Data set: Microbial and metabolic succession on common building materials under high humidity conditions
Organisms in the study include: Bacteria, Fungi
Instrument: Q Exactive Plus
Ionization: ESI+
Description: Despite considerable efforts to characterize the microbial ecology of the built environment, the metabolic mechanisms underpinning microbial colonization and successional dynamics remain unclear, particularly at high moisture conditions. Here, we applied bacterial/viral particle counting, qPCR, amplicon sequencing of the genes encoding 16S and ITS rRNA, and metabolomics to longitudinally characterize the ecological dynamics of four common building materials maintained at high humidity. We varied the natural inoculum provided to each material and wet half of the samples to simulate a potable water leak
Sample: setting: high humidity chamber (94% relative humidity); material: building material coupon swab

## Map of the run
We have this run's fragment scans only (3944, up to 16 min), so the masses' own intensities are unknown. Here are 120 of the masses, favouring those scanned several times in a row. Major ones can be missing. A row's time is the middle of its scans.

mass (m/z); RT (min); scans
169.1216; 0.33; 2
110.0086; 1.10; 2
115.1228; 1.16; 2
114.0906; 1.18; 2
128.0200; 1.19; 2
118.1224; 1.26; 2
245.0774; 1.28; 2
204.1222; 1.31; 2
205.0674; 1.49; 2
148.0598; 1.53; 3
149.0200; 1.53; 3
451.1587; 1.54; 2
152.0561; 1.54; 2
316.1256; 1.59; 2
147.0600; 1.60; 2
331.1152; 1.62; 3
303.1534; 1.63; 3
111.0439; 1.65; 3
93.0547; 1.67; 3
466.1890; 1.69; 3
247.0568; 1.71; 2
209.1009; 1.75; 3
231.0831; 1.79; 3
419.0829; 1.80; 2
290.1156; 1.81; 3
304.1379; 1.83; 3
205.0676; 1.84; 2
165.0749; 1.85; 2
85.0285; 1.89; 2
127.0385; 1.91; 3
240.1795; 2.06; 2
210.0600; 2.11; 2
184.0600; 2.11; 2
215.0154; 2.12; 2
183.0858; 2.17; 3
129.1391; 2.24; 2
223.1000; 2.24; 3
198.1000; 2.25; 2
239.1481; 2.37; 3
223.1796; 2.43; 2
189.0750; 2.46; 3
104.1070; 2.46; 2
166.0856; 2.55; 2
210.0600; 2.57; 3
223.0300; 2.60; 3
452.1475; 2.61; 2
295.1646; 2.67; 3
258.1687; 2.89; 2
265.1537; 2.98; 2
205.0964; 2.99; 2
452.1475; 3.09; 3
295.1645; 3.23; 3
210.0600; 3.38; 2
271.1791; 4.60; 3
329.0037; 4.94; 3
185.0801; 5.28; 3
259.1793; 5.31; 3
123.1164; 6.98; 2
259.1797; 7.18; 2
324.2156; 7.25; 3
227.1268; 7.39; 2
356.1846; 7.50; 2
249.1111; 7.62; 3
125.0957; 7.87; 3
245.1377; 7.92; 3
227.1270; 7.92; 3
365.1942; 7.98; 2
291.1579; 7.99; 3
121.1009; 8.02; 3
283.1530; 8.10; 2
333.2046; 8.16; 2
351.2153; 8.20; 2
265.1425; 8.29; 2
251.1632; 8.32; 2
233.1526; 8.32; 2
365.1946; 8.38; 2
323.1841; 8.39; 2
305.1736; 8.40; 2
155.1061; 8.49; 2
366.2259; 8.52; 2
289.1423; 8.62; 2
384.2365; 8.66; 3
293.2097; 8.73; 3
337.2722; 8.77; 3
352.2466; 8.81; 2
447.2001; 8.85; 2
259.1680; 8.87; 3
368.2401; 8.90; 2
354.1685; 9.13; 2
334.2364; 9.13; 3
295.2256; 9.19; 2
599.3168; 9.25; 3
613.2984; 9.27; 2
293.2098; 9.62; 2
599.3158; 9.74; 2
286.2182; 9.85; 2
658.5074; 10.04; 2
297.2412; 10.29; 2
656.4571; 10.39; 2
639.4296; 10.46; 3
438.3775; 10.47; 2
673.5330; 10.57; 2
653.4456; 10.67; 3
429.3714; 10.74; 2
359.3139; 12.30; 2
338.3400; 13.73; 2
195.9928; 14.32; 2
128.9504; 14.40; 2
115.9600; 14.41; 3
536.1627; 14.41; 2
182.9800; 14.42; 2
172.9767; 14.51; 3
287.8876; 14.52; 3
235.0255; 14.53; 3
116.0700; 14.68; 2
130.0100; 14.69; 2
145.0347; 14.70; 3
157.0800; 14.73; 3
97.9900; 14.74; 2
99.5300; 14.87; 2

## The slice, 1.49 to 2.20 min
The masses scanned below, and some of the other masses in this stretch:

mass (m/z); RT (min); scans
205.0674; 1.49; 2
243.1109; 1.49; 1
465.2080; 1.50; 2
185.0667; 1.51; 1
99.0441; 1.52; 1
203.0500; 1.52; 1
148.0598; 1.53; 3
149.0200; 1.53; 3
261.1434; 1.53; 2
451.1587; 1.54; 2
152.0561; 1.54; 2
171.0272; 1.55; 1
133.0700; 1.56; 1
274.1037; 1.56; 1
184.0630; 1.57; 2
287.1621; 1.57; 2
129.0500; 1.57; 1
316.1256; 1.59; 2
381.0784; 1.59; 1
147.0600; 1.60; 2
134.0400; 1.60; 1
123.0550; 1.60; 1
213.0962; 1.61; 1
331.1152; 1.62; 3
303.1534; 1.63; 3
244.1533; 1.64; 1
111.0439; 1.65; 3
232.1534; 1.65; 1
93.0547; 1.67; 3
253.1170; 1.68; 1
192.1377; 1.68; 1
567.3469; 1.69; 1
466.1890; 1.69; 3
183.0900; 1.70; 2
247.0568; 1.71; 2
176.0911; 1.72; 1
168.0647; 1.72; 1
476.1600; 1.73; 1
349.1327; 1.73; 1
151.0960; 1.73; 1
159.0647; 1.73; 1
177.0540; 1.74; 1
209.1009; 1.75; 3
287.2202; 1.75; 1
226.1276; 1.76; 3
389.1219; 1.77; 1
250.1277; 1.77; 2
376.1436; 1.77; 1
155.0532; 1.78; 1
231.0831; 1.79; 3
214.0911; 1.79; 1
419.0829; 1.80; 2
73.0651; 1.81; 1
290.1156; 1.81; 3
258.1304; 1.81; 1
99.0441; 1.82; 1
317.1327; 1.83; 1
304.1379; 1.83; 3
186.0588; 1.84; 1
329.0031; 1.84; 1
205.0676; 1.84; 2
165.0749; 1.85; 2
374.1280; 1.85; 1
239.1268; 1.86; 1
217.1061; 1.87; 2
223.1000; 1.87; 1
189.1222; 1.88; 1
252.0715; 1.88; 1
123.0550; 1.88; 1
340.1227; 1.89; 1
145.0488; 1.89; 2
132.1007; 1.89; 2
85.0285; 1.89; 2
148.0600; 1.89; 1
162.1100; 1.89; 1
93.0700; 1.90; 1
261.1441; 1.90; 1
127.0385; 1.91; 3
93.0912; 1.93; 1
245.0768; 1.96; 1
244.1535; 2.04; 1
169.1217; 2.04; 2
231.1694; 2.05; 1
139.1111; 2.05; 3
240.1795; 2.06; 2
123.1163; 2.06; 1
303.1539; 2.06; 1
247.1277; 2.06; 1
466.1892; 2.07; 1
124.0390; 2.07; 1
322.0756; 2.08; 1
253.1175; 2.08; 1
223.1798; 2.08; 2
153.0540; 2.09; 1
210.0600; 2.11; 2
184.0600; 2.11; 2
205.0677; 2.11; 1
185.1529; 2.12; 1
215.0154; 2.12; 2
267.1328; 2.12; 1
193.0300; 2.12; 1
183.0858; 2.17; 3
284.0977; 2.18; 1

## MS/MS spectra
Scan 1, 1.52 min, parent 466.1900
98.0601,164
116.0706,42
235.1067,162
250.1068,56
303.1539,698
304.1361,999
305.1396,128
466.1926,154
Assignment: Ion formula probably C19H32NO12+.

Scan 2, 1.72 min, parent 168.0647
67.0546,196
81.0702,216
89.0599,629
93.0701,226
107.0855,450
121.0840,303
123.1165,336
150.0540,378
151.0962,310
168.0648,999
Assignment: Likely formula C8H9NO3 ([M+H]+, ion C8H10NO3+).

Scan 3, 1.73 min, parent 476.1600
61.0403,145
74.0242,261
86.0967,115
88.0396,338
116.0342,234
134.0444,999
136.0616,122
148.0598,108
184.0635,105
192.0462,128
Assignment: By mass alone: 116.0342 C4H6NO3+, 88.0396 C3H6NO2+, 86.0967 C5H12N+, 74.0242 C2H4NO2+. No confident formula. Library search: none.

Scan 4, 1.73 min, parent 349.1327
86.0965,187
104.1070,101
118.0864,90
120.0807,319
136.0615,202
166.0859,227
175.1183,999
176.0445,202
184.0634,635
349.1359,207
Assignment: By mass alone: 136.0615 C5H6N5+, 120.0807 C8H10N+, 118.0864 C5H12NO2+, 104.1070 C5H14NO+, 86.0965 C5H12N+. Possible markers: 136.0615 (protonated adenine), 120.0807 (phenylalanine immonium), 86.0965 (leucine or isoleucine immonium). No confident formula. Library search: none.

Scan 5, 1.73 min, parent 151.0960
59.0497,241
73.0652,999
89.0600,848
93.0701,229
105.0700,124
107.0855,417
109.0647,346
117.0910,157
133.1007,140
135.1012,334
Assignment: Likely formula C6H14O4 ([M+H]+, ion C6H15O4+). Confidence 0.95. Class: Organooxygen compounds.
Ranked candidates for C6H14O4 [M+H]+: Triethylene glycol, OCCOCCOCCO 0.25 | 1-ethoxy-2-(2-hydroperoxyethoxy)ethane, CCOCCOCCOO 0.13 | something else 0.62
Assigned peaks: 59.0497: C3H7O+ (C3H8O3 lost) | 73.0652: C4H9O+ (C2H6O3 lost) | 89.0600: C4H9O2+ (C2H6O2 lost)

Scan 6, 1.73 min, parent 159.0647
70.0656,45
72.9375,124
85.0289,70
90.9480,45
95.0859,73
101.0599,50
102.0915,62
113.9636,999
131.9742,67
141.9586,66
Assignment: Reads as inorganic or metal-containing ion. Confidence 0.80.

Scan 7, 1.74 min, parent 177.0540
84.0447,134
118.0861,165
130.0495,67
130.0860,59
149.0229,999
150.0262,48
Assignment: Tentatively Monoethyl phthalate, CCOC(=O)c1ccccc1C(=O)O (C10H10O4, [M+H-H2O]+). Confidence 0.69.
Ranked candidates for C10H10O4 [M+H-H2O]+: Monoethyl phthalate, CCOC(=O)c1ccccc1C(=O)O 0.69 | something else 0.31
Assigned peaks: 149.0229: C8H5O3+ (C2H4 lost)

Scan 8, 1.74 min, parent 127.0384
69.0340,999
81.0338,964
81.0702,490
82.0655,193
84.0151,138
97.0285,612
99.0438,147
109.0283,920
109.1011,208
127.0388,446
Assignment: Ion formula C6H7O3+; adduct and structure open. Possibly formed in the source. Confidence 0.98.
Assigned peaks: 69.0340: C4H5O+ (C2H2O2 lost) | 81.0338: C5H5O+ (CH2O2 lost) | 97.0285: C5H5O2+ (CH2O lost) | 99.0438: C5H7O2+ (CO lost) | 109.0283: C6H5O2+ (H2O lost) | 127.0388: precursor

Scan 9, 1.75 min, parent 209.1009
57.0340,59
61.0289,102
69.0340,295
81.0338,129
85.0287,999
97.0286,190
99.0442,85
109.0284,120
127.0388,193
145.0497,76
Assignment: Likely formula C8H16O6 ([M+H]+, ion C8H17O6+). Confidence 0.97.
Ranked candidates for C8H16O6 [M+H]+: Eleutheroside C, CCOC1OC(CO)C(O)C(O)C1O 0.35 | something else 0.65
Assigned peaks: 57.0340: C3H5O+ | 61.0289: C2H5O2+ | 69.0340: C4H5O+ | 81.0338: C5H5O+ | 85.0287: C4H5O2+ | 97.0286: C5H5O2+ | 99.0442: C5H7O2+ | 109.0284: C6H5O2+ | 127.0388: C6H7O3+ | 145.0497: C6H9O4+

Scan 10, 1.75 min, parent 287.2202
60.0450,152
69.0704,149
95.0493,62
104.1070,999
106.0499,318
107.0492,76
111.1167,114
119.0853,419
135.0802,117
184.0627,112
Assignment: Ion formula C16H31O4+; adduct and structure open. A better scan would help confirm this. Some main peaks are unassigned, so the spectrum may be mixed.

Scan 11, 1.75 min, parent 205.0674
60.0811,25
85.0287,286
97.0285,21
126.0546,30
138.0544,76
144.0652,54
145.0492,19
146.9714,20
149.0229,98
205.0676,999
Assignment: [M+Na]+ of C6H14O6; probably Mannitol, OCC(O)C(O)C(O)C(O)CO or a near isomer. Confidence 0.79.
Assigned peaks: 85.0287: C4H5O2+ | 97.0285: C5H5O2+ | 145.0492: C6H9O4+ | 205.0676: precursor

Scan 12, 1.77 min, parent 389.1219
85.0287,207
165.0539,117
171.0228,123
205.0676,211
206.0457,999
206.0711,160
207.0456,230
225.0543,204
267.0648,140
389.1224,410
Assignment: By mass alone: 85.0287 C4H5O2+. No confident formula. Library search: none.

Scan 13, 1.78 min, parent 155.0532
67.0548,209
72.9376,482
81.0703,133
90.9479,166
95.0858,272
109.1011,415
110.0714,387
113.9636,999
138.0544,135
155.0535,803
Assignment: Ion formula probably C3H8N4NaO2+. The call may need more than this one scan. Some main peaks are unassigned, so the spectrum may be mixed.

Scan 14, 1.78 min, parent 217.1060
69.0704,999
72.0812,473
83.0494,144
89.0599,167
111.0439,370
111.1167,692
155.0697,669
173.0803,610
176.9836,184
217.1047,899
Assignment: By mass alone: 111.1167 C8H15+, 111.0439 C6H7O2+, 89.0599 C4H9O2+, 83.0494 C5H7O+, 72.0812 C4H10N+, 69.0704 C5H9+. Possible markers: 89.0599 (polyethylene glycol unit). No confident formula. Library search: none.

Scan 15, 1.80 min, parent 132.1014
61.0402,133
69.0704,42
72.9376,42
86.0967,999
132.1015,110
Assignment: [M+H]+ of C6H13NO2; a weak lead is Isoleucine, CCC(C)C(N)C(=O)O or something close to it. Confidence 0.60. Class: Carboxylic acids and derivatives.
Assigned peaks: 69.0704: C5H9+ (CH5NO2 lost) | 86.0967: C5H12N+ (CH2O2 lost) | 132.1015: precursor

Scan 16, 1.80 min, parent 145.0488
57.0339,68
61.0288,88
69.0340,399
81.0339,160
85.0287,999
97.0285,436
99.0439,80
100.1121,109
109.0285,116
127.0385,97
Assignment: Ion formula C6H9O4+; adduct and structure open. Possibly formed in the source. Confidence 1.00.
Assigned peaks: 57.0339: C3H5O+ (C3H4O3 lost) | 61.0288: C2H5O2+ (C4H4O2 lost) | 69.0340: C4H5O+ (C2H4O3 lost) | 81.0339: C5H5O+ (CH2O2 + H2O lost) | 85.0287: C4H5O2+ (C2H4O2 lost) | 97.0285: C5H5O2+ (CH4O2 lost) | 99.0439: C5H7O2+ (CH2O2 lost) | 109.0285: C6H5O2+ (2 H2O lost) | 127.0385: C6H7O3+ (H2O lost)

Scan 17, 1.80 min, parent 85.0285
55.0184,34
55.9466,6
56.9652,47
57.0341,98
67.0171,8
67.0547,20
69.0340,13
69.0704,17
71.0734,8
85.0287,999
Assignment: Likely formula C4H4O2 ([M+H]+, ion C4H5O2+). Confidence 0.81.
Assigned peaks: 55.0184: C3H3O+ (CH2O lost) | 57.0341: C3H5O+ (CO lost) | 67.0171: C4H3O+ (H2O lost) | 85.0287: precursor

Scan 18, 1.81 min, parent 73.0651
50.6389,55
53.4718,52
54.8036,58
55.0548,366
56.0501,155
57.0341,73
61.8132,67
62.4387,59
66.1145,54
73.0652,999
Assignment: Likely formula C4H8O ([M+H]+, ion C4H9O+).

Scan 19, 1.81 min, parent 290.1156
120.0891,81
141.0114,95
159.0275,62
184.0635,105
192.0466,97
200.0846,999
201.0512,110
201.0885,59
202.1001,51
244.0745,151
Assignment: Precursor loses C2H6O to 244.0745. Formula candidates: C11H20N3O4S+ 0.35. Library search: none.

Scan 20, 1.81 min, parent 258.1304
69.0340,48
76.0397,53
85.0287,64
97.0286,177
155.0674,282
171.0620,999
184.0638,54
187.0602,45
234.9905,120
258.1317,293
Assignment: By mass alone: 76.0397 C2H6NO2+. No confident formula. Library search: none.

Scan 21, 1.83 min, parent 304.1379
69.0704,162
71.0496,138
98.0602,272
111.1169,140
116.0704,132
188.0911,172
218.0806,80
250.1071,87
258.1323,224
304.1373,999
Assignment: Ion formula C13H22NO7+; adduct and structure open. Confidence 1.00. Class: Carboxylic acids and derivatives.
Assigned peaks: 69.0704: C5H9+ | 71.0496: C4H7O+ | 98.0602: C5H8NO+ | 111.1169: C8H15+ | 116.0704: C5H10NO2+ | 188.0911: C8H14NO4+ | 218.0806: C12H12NO3+ | 250.1071: C13H16NO4+ (3 H2O lost) | 258.1323: C12H20NO5+ (CH2O2 lost) | 304.1373: precursor

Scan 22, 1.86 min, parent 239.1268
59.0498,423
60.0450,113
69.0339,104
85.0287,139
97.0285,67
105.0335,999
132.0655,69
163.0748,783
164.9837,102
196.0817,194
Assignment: Likely formula C13H18O4 ([M+H]+, ion C13H19O4+). Confidence 0.92.
Ranked candidates for C13H18O4 [M+H]+: 2-[2-(2-methoxyethoxy)ethoxy]-1-phenylethanone, COCCOCCOCC(=O)c1ccccc1 0.14 | 1-(2-hydroxypropoxy)propan-2-yl benzoate, CC(O)COCC(C)OC(=O)c1ccccc1 0.09 | something else 0.77
Assigned peaks: 59.0498: C3H7O+ | 69.0339: C4H5O+ | 85.0287: C4H5O2+ | 97.0285: C5H5O2+ | 105.0335: C7H5O+ | 163.0748: C10H11O2+ (C3H8O2 lost)

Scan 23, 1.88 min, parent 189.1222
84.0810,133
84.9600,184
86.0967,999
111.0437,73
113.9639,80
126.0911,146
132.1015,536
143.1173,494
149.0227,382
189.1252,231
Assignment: Likely formula C8H16N2O3 ([M+H]+, ion C8H17N2O3+). Confidence 0.89. Class: Carboxylic acids and derivatives.
Ranked candidates for C8H16N2O3 [M+H]+: Gly-Leu, CC(C)CC(NC(=O)CN)C(=O)O 0.25 | Gly-Ile, CCC(C)C(NC(=O)CN)C(=O)O 0.09 | something else 0.66
Assigned peaks: 84.0810: C5H10N+ | 86.0967: C5H12N+ | 111.0437: C6H7O2+ | 126.0911: C7H12NO+ (CH5NO2 lost) | 132.1015: C6H14NO2+ (C2H3NO lost) | 143.1173: C7H15N2O+ (CH2O2 lost) | 189.1252: precursor

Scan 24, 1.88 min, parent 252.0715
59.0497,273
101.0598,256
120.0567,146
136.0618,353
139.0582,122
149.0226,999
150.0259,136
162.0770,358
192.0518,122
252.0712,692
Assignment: Ion formula probably C9H10N5O4+. Confidence 0.64.
Ranked candidates for C9H9N5O4 [M+H]+: 2-(9H-purin-6-ylamino)butanedioic acid, O=C(O)CC(Nc1ncnc2[nH]cnc12)C(=O)O 0.38 | 2-(6-aminopurin-9-yl)butanedioic acid, Nc1ncnc2c1ncn2C(CC(=O)O)C(=O)O 0.06 | something else 0.56
Assigned peaks: 59.0497: C3H7O+ | 136.0618: C5H6N5+ | 162.0770: C7H8N5+ (C2H2O4 lost) | 192.0518: C7H6N5O2+ (C2H4O2 lost) | 252.0712: precursor

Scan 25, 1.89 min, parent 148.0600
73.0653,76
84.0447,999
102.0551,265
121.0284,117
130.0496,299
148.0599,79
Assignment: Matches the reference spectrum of glutamic acid. Formula C5H9NO4, ion [M+H]+, structure NC(CCC(=O)O)C(=O)O. Class: Organic acids and derivatives > Carboxylic acids and derivatives.
Assigned peaks: 84.0447: C4H6NO+ (CH2O2 + H2O lost) | 102.0551: C4H8NO2+ (CH2O2 lost) | 130.0496: C5H8NO3+ (H2O lost) | 148.0599: precursor

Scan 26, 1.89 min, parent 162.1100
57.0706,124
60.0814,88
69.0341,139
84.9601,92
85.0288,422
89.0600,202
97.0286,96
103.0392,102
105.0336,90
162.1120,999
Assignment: Ion formula C7H16NO3+; adduct and structure open. Confidence 0.92.
Assigned peaks: 57.0706: C4H9+ | 60.0814: C3H10N+ | 69.0341: C4H5O+ | 85.0288: C4H5O2+ | 89.0600: C4H9O2+ (C3H7NO lost) | 103.0392: C4H7O3+ (C3H9N lost) | 162.1120: precursor

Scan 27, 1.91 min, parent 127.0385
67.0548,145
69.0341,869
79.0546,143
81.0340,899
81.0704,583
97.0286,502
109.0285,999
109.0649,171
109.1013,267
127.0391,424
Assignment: Ion formula C6H7O3+; adduct and structure open. Possibly formed in the source. Confidence 0.99.
Assigned peaks: 69.0341: C4H5O+ (C2H2O2 lost) | 81.0340: C5H5O+ (CH2O2 lost) | 97.0286: C5H5O2+ (CH2O lost) | 109.0285: C6H5O2+ (H2O lost) | 127.0391: precursor

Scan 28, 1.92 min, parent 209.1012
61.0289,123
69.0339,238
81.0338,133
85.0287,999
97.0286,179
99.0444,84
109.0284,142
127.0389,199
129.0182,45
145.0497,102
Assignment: Likely formula C8H16O6 ([M+H]+, ion C8H17O6+). Confidence 0.96.
Ranked candidates for C8H16O6 [M+H]+: Eleutheroside C, CCOC1OC(CO)C(O)C(O)C1O 0.35 | something else 0.65
Assigned peaks: 61.0289: C2H5O2+ | 69.0339: C4H5O+ | 81.0338: C5H5O+ | 85.0287: C4H5O2+ | 97.0286: C5H5O2+ | 99.0444: C5H7O2+ | 109.0284: C6H5O2+ | 127.0389: C6H7O3+ | 129.0182: C5H5O4+ | 145.0497: C6H9O4+

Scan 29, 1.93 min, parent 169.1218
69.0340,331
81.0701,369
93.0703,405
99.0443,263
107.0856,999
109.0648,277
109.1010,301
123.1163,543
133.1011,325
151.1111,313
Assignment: Likely formula C10H16O2 ([M+H]+, ion C10H17O2+). Confidence 0.93.
Assigned peaks: 69.0340: C4H5O+ | 81.0701: C6H9+ (C4H8O2 lost) | 93.0703: C7H9+ (C3H8O2 lost) | 99.0443: C5H7O2+ (C5H10 lost) | 107.0856: C8H11+ (C2H6O2 lost) | 109.0648: C7H9O+ (C3H8O lost) | 109.1010: C8H13+ (C2H4O2 lost) | 123.1163: C9H15+ (CH2O2 lost) | 133.1011: C10H13+ (2 H2O lost) | 151.1111: C10H15O+ (H2O lost)

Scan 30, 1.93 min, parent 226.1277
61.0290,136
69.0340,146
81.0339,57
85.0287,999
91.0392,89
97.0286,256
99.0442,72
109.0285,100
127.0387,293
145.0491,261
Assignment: Ion formula C8H20NO6+; adduct and structure open. Confidence 1.00. Class: Organooxygen compounds.
Assigned peaks: 61.0290: C2H5O2+ | 69.0340: C4H5O+ | 81.0339: C5H5O+ | 85.0287: C4H5O2+ | 91.0392: C3H7O3+ | 97.0286: C5H5O2+ | 99.0442: C5H7O2+ | 109.0285: C6H5O2+ | 127.0387: C6H7O3+ | 145.0491: C6H9O4+

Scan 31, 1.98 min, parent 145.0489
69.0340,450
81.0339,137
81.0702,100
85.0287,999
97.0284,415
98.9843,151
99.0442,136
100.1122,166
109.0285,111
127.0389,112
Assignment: Ion formula C6H9O4+; adduct and structure open. Possibly formed in the source. Confidence 0.99.
Assigned peaks: 69.0340: C4H5O+ (C2H4O3 lost) | 81.0339: C5H5O+ (CH2O2 + H2O lost) | 85.0287: C4H5O2+ (C2H4O2 lost) | 97.0284: C5H5O2+ (CH4O2 lost) | 99.0442: C5H7O2+ (CH2O2 lost) | 109.0285: C6H5O2+ (2 H2O lost) | 127.0389: C6H7O3+ (H2O lost)

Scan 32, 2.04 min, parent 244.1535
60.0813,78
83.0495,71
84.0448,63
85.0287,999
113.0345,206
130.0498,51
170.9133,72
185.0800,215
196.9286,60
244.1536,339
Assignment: Level 3: CAR 5:1 | C12H21NO4 | [M+H]+.
Assigned peaks: 60.0813: C3H10N+ | 83.0495: C5H7O+ | 84.0448: C4H6NO+ | 85.0287: C4H5O2+ | 130.0498: C5H8NO3+ | 185.0800: C9H13O4+ (C3H9N lost) | 244.1536: precursor

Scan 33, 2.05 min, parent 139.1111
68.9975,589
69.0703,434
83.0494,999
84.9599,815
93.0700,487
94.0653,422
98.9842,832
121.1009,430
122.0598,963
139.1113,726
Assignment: Ion formula C9H15O+; adduct and structure open.

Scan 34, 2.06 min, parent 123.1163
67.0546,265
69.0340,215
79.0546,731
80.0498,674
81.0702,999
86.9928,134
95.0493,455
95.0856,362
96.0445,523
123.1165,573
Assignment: Ion formula C9H15+; adduct and structure open. Possibly formed in the source. Confidence 0.91.
Assigned peaks: 67.0546: C5H7+ (C4H8 lost) | 79.0546: C6H7+ (C3H8 lost) | 81.0702: C6H9+ (C3H6 lost) | 95.0856: C7H11+ (C2H4 lost) | 123.1165: precursor

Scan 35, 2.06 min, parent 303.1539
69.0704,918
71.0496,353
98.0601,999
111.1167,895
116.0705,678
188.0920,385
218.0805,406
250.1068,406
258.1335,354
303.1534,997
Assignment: Ion formula probably C13H23N2O6+. This ion alone may not settle the call. Confidence 0.69.
Assigned peaks: 69.0704: C5H9+ | 71.0496: C4H7O+ | 98.0601: C5H8NO+ | 111.1167: C8H15+ | 116.0705: C5H10NO2+ | 188.0920: C8H14NO4+ | 218.0805: C12H12NO3+ | 250.1068: C13H16NO4+ (2 H2O + NH3 lost) | 258.1335: C12H20NO5+ (CH3NO lost) | 303.1534: precursor

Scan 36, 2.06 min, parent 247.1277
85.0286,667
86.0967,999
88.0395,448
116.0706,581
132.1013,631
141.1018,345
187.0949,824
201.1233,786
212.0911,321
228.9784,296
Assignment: Likely formula C10H18N2O5 ([M+H]+, ion C10H19N2O5+). Confidence 0.95.
Assigned peaks: 85.0286: C4H5O2+ | 86.0967: C5H12N+ | 88.0395: C3H6NO2+ | 116.0706: C5H10NO2+ | 132.1013: C6H14NO2+ | 141.1018: C7H13N2O+ | 201.1233: C9H17N2O3+ (CH2O2 lost) | 212.0911: C10H14NO4+ (H2O + NH3 lost)

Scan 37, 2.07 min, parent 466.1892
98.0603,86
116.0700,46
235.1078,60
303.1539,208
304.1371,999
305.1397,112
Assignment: Ion formula probably C19H32NO12+. Confidence 0.61.
Ranked candidates for C19H31NO12 [M+H]+: COC1=C(NC(CCC(=O)O)COC2OC(CO)C(O)C(O)C2O)CC(O)(CO)CC1=O 0.30 | something else 0.70
Assigned peaks: 98.0603: C5H8NO+ | 116.0700: C5H10NO2+ | 304.1371: C13H22NO7+

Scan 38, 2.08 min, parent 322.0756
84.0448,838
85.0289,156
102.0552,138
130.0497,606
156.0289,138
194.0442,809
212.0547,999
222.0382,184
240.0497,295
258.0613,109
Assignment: Likely formula C11H15NO10 ([M+H]+, ion C11H16NO10+). Confidence 0.98. Class: Carboxylic acids and derivatives.
Assigned peaks: 84.0448: C4H6NO+ | 85.0289: C4H5O2+ | 102.0552: C4H8NO2+ | 130.0497: C5H8NO3+ | 156.0289: C6H6NO4+ | 194.0442: C9H8NO4+ | 212.0547: C9H10NO5+ | 222.0382: C10H8NO5+ | 240.0497: C10H10NO6+ | 258.0613: C10H12NO7+ (CH2O2 + H2O lost)

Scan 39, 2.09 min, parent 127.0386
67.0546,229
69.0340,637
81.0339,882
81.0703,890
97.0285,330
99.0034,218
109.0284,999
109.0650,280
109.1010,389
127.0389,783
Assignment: Ion formula C6H7O3+; adduct and structure open. Possibly formed in the source. Confidence 0.99.
Assigned peaks: 69.0340: C4H5O+ (C2H2O2 lost) | 81.0339: C5H5O+ (CH2O2 lost) | 97.0285: C5H5O2+ (CH2O lost) | 109.0284: C6H5O2+ (H2O lost) | 127.0389: precursor

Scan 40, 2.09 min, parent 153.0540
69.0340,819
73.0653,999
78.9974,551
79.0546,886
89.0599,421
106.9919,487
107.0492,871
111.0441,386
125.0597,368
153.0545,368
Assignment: Ion formula C8H9O3+; adduct and structure open.

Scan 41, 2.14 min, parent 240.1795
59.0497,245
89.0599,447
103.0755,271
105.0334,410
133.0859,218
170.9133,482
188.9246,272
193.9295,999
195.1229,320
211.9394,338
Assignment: Ion formula C10H26NO5+; adduct and structure open. Some main peaks are unassigned, so the spectrum may be mixed.

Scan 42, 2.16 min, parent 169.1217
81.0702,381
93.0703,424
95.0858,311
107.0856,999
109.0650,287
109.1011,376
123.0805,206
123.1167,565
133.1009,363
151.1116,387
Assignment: Likely formula C10H16O2 ([M+H]+, ion C10H17O2+). Confidence 0.95.
Assigned peaks: 81.0702: C6H9+ (C4H8O2 lost) | 93.0703: C7H9+ (C3H8O2 lost) | 95.0858: C7H11+ (C3H6O2 lost) | 107.0856: C8H11+ (C2H6O2 lost) | 109.0650: C7H9O+ (C3H8O lost) | 109.1011: C8H13+ (C2H4O2 lost) | 123.0805: C8H11O+ (C2H6O lost) | 123.1167: C9H15+ (CH2O2 lost) | 133.1009: C10H13+ (2 H2O lost) | 151.1116: C10H15O+ (H2O lost)

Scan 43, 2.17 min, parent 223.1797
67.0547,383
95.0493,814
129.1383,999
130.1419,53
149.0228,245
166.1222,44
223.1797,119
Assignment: Ion formula C13H23N2O+; adduct and structure open. Confidence 0.99.
Assigned peaks: 67.0547: C5H7+ | 95.0493: C6H7O+ | 129.1383: C7H17N2+ (C6H6O lost) | 166.1222: C10H16NO+ (C3H7N lost) | 223.1797: precursor

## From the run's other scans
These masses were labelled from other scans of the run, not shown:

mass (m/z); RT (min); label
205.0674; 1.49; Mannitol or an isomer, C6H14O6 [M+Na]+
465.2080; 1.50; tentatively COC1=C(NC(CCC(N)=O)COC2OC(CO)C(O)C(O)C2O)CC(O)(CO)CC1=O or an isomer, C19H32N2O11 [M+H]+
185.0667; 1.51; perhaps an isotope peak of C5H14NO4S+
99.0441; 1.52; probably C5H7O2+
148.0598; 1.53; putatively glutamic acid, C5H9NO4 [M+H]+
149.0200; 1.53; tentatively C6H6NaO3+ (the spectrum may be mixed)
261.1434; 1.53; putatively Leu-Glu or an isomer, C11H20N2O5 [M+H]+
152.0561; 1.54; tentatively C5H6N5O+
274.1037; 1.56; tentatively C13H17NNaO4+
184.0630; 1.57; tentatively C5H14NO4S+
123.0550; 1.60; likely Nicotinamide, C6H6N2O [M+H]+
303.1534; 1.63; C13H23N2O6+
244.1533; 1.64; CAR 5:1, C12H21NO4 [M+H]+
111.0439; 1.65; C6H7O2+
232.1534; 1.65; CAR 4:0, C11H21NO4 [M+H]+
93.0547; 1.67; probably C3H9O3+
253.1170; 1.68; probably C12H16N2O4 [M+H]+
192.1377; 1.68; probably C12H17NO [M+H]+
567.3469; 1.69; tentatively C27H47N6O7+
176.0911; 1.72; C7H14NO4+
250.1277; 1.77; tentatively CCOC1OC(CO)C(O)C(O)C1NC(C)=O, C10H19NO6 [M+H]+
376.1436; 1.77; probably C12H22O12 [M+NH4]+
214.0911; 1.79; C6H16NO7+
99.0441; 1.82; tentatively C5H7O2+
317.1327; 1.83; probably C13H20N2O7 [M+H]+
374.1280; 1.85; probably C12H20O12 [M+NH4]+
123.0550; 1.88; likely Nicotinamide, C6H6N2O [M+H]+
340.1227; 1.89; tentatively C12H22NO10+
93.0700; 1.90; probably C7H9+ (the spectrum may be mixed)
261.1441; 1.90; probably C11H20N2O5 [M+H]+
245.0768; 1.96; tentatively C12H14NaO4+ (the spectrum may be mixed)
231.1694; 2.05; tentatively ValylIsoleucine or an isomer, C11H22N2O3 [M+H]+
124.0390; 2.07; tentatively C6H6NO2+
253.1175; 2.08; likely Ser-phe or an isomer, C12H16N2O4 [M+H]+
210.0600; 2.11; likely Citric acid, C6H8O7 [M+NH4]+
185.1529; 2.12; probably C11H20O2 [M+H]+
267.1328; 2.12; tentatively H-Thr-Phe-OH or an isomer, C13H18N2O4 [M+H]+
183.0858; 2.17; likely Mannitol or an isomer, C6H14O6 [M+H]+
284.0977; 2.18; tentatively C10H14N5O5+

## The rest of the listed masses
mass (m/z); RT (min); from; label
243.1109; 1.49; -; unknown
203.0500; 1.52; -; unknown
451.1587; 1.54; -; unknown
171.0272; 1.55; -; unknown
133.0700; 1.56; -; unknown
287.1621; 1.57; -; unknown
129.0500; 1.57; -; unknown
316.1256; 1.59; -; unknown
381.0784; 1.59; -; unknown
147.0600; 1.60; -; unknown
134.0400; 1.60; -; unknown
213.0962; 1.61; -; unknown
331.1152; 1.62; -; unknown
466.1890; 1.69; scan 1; tentatively C19H32NO12+
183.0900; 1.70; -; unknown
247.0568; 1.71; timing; probably [M+K]+ of the molecule that gives 209.1009 (C8H16O6)
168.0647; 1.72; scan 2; probably C8H9NO3 [M+H]+
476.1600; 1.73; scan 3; unknown
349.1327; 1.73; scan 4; unknown
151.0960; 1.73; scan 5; probably C6H14O4 [M+H]+
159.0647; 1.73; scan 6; probably an inorganic or metal-containing ion
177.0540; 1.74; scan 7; tentatively Monoethyl phthalate, C10H10O4 [M+H-H2O]+, usually a lab contaminant
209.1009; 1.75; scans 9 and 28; probably C8H16O6 [M+H]+
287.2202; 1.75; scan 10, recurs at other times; probably C16H31O4+ (the spectrum may be mixed) (perhaps background, or a peak's tail)
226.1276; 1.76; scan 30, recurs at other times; C8H20NO6+ (perhaps background, or a peak's tail)
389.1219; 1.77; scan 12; unknown
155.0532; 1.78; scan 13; tentatively C3H8N4NaO2+ (the spectrum may be mixed)
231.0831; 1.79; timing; probably [M+Na]+ of the molecule that gives 209.1009 (C8H16O6)
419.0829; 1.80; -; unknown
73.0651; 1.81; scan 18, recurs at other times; probably C4H8O [M+H]+ (perhaps background, or a peak's tail)
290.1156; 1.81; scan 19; unknown
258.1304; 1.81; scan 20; unknown
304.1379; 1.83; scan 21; C13H22NO7+
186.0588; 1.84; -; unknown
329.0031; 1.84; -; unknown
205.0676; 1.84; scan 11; likely Mannitol or an isomer, C6H14O6 [M+Na]+
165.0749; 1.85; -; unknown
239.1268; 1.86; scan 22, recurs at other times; probably C13H18O4 [M+H]+ (perhaps background, or a peak's tail)
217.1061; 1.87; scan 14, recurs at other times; unknown (perhaps background, or a peak's tail)
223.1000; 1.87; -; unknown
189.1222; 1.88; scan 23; probably C8H16N2O3 [M+H]+
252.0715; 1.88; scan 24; tentatively C9H10N5O4+
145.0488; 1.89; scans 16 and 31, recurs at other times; C6H9O4+ (perhaps background, or a peak's tail)
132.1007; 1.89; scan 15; tentatively Isoleucine or an isomer, C6H13NO2 [M+H]+
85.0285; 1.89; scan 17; probably C4H4O2 [M+H]+
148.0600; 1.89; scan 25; putatively glutamic acid, C5H9NO4 [M+H]+
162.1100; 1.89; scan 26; C7H16NO3+
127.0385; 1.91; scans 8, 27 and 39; C6H7O3+
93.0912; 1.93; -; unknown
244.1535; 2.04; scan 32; CAR 5:1, C12H21NO4 [M+H]+
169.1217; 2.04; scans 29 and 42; probably C10H16O2 [M+H]+
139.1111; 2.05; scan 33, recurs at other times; probably C9H15O+ (perhaps background, or a peak's tail)
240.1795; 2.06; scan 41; probably C10H26NO5+ (the spectrum may be mixed)
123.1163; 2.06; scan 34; probably C9H15+
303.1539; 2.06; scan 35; tentatively C13H23N2O6+
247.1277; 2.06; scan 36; probably C10H18N2O5 [M+H]+
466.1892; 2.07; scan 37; tentatively C19H32NO12+
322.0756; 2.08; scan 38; probably C11H15NO10 [M+H]+
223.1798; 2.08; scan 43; C13H23N2O+
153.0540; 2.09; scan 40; probably C8H9O3+
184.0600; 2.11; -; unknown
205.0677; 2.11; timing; probably [M+Na]+ of the molecule that gives 183.0858 (likely Mannitol or an isomer)
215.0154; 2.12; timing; probably [M+Na]+ of the molecule that gives 210.0600 (likely Citric acid)
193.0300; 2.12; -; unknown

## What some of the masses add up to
- At 1.75 min, 3 masses probably come from one molecule, C8H16O6: 209.1009 [M+H]+, 231.0831 [M+Na]+ and 247.0568 [M+K]+.
- At 2.11 min, 2 masses probably come from one molecule, likely Citric acid (C6H8O7): 210.0600 [M+NH4]+ and 215.0154 [M+Na]+.
- At 2.17 min, 2 masses probably come from one molecule, likely Mannitol or an isomer (C6H14O6): 183.0858 [M+H]+ and 205.0677 [M+Na]+.